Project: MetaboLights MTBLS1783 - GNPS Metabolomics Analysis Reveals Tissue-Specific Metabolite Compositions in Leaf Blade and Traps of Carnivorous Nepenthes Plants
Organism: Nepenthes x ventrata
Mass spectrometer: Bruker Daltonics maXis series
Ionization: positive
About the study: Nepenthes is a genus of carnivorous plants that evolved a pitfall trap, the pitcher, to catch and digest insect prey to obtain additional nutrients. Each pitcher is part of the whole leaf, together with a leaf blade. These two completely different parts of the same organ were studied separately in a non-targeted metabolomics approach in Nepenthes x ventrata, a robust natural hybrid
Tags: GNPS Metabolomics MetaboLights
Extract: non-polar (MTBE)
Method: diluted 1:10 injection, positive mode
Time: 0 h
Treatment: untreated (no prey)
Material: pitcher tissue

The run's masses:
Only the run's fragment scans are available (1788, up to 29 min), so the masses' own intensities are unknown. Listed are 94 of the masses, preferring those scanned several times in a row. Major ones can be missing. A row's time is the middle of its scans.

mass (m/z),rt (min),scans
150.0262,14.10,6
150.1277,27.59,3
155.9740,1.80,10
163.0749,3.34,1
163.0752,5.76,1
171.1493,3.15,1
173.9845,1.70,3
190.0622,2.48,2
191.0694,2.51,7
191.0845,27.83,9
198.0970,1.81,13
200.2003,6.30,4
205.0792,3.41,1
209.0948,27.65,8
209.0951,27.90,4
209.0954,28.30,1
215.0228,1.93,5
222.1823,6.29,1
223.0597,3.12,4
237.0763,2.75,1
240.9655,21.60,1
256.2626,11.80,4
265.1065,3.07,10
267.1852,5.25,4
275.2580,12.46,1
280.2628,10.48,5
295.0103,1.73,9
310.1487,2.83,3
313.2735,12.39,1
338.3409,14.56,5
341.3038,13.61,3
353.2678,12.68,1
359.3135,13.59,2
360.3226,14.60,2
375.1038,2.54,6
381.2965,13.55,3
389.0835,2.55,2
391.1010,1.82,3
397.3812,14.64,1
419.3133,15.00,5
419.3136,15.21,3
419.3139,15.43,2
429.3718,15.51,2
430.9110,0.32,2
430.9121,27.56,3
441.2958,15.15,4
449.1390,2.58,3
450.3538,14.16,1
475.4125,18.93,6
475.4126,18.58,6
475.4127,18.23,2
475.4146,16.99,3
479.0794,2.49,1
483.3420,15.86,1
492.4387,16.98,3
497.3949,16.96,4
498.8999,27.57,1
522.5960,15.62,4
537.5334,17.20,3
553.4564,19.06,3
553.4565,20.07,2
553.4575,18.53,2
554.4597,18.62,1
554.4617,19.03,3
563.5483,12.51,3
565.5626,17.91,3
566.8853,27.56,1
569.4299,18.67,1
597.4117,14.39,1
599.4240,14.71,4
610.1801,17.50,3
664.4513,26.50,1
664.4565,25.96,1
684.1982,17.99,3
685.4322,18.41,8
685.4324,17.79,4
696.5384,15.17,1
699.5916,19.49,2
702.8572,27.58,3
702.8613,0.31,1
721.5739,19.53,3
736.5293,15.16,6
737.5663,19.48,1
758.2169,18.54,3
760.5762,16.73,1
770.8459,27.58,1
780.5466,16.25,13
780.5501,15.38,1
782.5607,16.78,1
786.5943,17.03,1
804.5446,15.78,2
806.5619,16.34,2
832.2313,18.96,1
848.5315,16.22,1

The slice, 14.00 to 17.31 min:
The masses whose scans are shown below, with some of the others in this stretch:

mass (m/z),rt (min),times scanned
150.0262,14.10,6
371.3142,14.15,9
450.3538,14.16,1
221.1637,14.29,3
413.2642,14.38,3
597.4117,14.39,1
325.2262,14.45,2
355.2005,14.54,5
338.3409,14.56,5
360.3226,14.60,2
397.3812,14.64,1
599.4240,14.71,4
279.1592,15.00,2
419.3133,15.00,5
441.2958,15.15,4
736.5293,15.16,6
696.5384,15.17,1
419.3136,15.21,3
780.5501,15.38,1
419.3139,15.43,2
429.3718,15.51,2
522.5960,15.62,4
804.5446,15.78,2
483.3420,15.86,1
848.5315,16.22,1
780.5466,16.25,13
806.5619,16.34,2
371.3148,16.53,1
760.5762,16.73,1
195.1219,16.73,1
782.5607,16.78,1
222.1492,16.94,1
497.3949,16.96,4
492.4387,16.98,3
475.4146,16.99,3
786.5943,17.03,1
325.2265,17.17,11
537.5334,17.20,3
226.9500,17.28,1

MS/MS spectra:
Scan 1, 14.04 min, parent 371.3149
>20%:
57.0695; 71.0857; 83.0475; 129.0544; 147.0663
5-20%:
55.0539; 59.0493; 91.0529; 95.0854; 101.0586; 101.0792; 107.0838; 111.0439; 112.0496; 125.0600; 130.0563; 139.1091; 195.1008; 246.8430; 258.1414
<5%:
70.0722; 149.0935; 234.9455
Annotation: Likely Di(2-ethylhexyl) adipate, CCCCC(CC)COC(=O)CCCCC(=O)OCC(CC)CCCC (C22H42O4, [M+H]+).
Possible structures for C22H42O4 [M+H]+ (probability): Di(2-ethylhexyl) adipate, CCCCC(CC)COC(=O)CCCCC(=O)OCC(CC)CCCC 0.85; other 0.15

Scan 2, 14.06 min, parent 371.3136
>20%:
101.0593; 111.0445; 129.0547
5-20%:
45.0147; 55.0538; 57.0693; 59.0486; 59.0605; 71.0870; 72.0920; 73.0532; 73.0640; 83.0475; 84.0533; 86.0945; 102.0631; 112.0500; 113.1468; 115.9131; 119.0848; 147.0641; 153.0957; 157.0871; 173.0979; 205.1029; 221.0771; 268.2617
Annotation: By mass alone: 129.0547 C6H9O3+, 111.0445 C6H7O2+, 59.0486 C3H7O+, 57.0693 C4H9+, 55.0538 C4H7+.

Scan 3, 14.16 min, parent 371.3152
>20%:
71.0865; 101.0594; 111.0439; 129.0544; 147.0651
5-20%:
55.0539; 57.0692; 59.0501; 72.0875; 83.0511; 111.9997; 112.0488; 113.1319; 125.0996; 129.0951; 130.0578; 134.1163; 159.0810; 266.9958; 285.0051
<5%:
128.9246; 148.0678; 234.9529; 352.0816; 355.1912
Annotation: Likely Di(2-ethylhexyl) adipate, CCCCC(CC)COC(=O)CCCCC(=O)OCC(CC)CCCC (C22H42O4, [M+H]+). Class: Fatty Acyls.
Possible structures for C22H42O4 [M+H]+ (probability): Di(2-ethylhexyl) adipate, CCCCC(CC)COC(=O)CCCCC(=O)OCC(CC)CCCC 0.87; other 0.13

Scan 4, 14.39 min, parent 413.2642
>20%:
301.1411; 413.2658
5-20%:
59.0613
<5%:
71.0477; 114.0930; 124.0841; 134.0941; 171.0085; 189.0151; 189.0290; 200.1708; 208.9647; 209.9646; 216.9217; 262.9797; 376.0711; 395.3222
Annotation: Tentatively Diisooctyl phthalate, CC(C)CCCCCOC(=O)c1ccccc1C(=O)OCCCCCC(C)C or a related isomer (C24H38O4, [M+Na]+).

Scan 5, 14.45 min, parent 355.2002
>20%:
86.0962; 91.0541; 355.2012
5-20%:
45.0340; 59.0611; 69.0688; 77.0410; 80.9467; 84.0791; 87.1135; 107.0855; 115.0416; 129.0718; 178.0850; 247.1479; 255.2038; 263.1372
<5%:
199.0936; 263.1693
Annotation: Composition C21H27N2O3+; not identified further. A better scan would help confirm this.

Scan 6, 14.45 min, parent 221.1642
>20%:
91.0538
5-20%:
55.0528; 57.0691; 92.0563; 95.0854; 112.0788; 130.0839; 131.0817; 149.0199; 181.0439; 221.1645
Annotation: Best ion formula, uncertain: C13H21N2O+. A better scan would help confirm this.

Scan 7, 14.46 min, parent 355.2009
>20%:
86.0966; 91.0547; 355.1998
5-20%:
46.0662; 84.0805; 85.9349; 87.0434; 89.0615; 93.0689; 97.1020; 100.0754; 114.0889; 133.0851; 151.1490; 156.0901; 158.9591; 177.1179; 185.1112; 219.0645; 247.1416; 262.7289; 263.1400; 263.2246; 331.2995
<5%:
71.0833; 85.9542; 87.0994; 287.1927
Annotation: Composition C21H27N2O3+; not identified further. A better scan would help confirm this.

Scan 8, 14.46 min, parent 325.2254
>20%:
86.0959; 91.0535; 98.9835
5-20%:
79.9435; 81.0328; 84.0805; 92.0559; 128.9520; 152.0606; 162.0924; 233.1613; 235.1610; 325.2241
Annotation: Likely Denatonium, CC[N+](CC)(CC(=O)Nc1c(C)cccc1C)Cc1ccccc1 (C21H29N2O, [M]+).
Possible structures for C21H29N2O [M]+ (probability): Denatonium, CC[N+](CC)(CC(=O)Nc1c(C)cccc1C)Cc1ccccc1 0.88; other 0.12

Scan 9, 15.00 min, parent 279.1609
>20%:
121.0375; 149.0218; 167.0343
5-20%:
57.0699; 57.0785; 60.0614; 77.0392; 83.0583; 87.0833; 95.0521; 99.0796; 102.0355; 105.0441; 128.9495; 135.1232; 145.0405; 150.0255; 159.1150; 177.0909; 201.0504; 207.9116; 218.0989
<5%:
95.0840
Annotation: By mass alone: 105.0441 C6H5N2+, 77.0392 C6H5+, 57.0699 C4H9+.

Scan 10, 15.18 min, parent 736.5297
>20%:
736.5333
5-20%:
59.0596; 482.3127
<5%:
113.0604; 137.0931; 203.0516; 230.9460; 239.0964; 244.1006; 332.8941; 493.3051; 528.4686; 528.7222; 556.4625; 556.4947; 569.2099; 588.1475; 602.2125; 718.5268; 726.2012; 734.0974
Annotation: By mass alone: 113.0604 C6H9O2+, 59.0596 C2H7N2+.

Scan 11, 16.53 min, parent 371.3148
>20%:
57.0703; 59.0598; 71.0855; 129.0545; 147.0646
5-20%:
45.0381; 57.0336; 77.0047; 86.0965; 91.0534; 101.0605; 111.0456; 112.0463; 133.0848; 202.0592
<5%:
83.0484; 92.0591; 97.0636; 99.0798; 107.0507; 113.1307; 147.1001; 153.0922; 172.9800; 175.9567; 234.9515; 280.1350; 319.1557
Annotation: By mass alone: 129.0545 C6H9O3+, 91.0534 C7H7+, 71.0855 C5H11+, 59.0598 C2H7N2+, 57.0703 C4H9+. Commonly read as 91.0534 (benzyl or tropylium), though other structures fit.

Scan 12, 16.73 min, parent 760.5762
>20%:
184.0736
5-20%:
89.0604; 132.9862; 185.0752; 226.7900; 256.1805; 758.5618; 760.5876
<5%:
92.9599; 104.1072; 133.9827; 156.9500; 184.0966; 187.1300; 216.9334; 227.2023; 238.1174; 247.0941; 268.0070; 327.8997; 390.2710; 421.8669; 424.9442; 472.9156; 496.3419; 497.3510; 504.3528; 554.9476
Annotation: Probably PC 34:2, C42H80NO8P, as [M+H]+. What was isolated is the M+2 isotope of that ion.

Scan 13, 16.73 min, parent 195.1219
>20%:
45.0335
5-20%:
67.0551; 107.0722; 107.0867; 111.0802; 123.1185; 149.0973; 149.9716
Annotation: C8H19O5+; most likely C8H18O5 as [M+H]+. No structure assigned.

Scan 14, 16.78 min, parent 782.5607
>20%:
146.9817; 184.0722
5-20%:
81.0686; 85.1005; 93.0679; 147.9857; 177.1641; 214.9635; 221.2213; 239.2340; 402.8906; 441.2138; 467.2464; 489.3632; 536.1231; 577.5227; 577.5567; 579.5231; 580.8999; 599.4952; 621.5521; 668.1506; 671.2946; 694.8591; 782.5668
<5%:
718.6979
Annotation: Probably PC 34:1, C42H82NO8P, as [M+Na]+. A better scan would help confirm this.

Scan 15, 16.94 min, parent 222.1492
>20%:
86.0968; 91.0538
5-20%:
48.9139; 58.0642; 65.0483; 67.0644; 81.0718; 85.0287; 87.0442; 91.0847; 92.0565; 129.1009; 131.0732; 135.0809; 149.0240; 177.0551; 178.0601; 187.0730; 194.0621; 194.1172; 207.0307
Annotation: Best ion formula, uncertain: C13H20NO2+.

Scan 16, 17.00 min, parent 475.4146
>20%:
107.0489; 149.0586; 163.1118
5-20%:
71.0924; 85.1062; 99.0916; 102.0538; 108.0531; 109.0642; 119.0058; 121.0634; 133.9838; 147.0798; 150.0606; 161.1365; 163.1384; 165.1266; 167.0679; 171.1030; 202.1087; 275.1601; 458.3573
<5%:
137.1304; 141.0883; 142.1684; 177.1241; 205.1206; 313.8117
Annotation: Tentatively octadecyl 3-(3-tert-butyl-4-hydroxyphenyl)propanoate, CCCCCCCCCCCCCCCCCCOC(=O)CCc1ccc(O)c(C(C)(C)C)c1 or a related isomer (C31H54O3, [M+H]+). Class: Fatty Acyls. A better scan would help confirm this.

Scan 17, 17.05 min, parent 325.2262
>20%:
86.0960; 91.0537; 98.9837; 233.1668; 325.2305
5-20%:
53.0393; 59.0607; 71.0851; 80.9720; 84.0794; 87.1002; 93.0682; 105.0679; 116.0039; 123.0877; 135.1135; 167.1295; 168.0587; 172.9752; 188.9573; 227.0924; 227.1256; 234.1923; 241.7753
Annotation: Composition C21H29N2O+; not identified further. A better scan would help confirm this.

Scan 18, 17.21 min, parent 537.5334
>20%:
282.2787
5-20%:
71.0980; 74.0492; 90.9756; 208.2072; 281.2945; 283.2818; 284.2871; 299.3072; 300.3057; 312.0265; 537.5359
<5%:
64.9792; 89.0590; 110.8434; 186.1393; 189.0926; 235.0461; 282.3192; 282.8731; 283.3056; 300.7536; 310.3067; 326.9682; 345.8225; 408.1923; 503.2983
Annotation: C34H69N2O2+; most likely C34H68N2O2 as [M+H]+. No structure assigned. A better scan would help confirm this.
Possible structures for C34H68N2O2 [M+H]+ (probability): N-[2-(hexadecanoylamino)ethyl]hexadecanamide, CCCCCCCCCCCCCCCC(=O)NCCNC(=O)CCCCCCCCCCCCCCC 0.45; other 0.55

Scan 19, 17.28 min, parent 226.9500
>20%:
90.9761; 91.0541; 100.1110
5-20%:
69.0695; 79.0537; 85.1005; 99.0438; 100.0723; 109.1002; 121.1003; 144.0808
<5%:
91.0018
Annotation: No confident match or formula.

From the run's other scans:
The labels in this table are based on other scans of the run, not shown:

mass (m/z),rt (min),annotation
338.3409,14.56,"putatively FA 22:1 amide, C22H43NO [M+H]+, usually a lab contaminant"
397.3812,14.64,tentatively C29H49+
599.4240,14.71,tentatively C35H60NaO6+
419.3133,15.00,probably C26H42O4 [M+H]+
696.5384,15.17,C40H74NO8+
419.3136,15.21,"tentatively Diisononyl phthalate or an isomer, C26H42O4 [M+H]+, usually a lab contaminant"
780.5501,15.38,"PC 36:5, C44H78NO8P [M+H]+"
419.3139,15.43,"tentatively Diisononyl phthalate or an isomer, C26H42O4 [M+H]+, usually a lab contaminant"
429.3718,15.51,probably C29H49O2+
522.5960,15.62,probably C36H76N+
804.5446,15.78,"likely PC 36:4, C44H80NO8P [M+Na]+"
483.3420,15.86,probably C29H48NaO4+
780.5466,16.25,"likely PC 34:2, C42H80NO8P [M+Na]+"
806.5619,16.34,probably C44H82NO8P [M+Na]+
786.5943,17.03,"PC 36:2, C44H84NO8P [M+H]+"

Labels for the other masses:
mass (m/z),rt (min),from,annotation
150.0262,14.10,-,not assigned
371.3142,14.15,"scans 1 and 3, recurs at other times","likely Di(2-ethylhexyl) adipate, C22H42O4 [M+H]+, usually a lab contaminant (perhaps background, or a peak's tail)"
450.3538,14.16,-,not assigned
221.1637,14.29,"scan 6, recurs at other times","tentatively C13H21N2O+ (perhaps background, or a peak's tail)"
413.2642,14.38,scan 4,"tentatively Diisooctyl phthalate or an isomer, C24H38O4 [M+Na]+, usually a lab contaminant"
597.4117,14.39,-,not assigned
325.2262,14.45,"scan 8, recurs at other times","likely Denatonium, C21H29N2O [M]+, usually a lab contaminant (perhaps background, or a peak's tail)"
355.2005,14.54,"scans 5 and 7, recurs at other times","probably C21H27N2O3+ (perhaps background, or a peak's tail)"
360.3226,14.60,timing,"probably [M+Na]+ of the molecule that gives 338.3409 (putatively FA 22:1 amide), usually a lab contaminant"
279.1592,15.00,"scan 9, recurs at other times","not assigned (perhaps background, or a peak's tail)"
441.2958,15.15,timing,"probably [M+Na]+ of the molecule that gives 419.3136 (tentatively Diisononyl phthalate or an isomer), usually a lab contaminant"
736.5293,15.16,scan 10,not assigned
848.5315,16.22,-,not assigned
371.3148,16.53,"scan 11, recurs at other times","not assigned (perhaps background, or a peak's tail)"
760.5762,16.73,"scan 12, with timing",probably [M+H]+ of the molecule that gives 782.5607 (likely PC 34:1)
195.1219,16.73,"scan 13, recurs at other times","probably C8H18O5 [M+H]+ (perhaps background, or a peak's tail)"
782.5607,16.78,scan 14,"likely PC 34:1, C42H82NO8P [M+Na]+"
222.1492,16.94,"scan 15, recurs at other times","tentatively C13H20NO2+ (perhaps background, or a peak's tail)"
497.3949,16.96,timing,"probably [M+Na]+ of the molecule that gives 475.4146 (C31H54O3), usually a lab contaminant"
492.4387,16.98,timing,"probably [M+NH4]+ of the molecule that gives 475.4146 (C31H54O3), usually a lab contaminant"
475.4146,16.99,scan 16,"tentatively octadecyl 3-(3-tert-butyl-4-hydroxyphenyl)propanoate or an isomer, C31H54O3 [M+H]+, usually a lab contaminant"
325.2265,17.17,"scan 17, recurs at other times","probably C21H29N2O+ (perhaps background, or a peak's tail)"
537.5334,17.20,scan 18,probably C34H68N2O2 [M+H]+
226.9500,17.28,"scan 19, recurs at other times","not assigned (perhaps background, or a peak's tail)"

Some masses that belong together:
- At 14.56 min, 2 masses probably come from one molecule, putatively FA 22:1 amide (C22H43NO), usually a lab contaminant: 338.3409 [M+H]+ and 360.3226 [M+Na]+.
- At 15.21 min, 2 masses probably come from one molecule, tentatively Diisononyl phthalate or an isomer (C26H42O4), usually a lab contaminant: 419.3136 [M+H]+ and 441.2958 [M+Na]+.
- At 16.78 min, 2 masses probably come from one molecule, likely PC 34:1 (C42H82NO8P): 782.5607 [M+Na]+ and 760.5762 [M+H]+.
- At 16.99 min, 3 masses probably come from one molecule, tentatively octadecyl 3-(3-tert-butyl-4-hydroxyphenyl)propanoate or an isomer (C31H54O3), usually a lab contaminant: 475.4146 [M+H]+, 497.3949 [M+Na]+ and 492.4387 [M+NH4]+.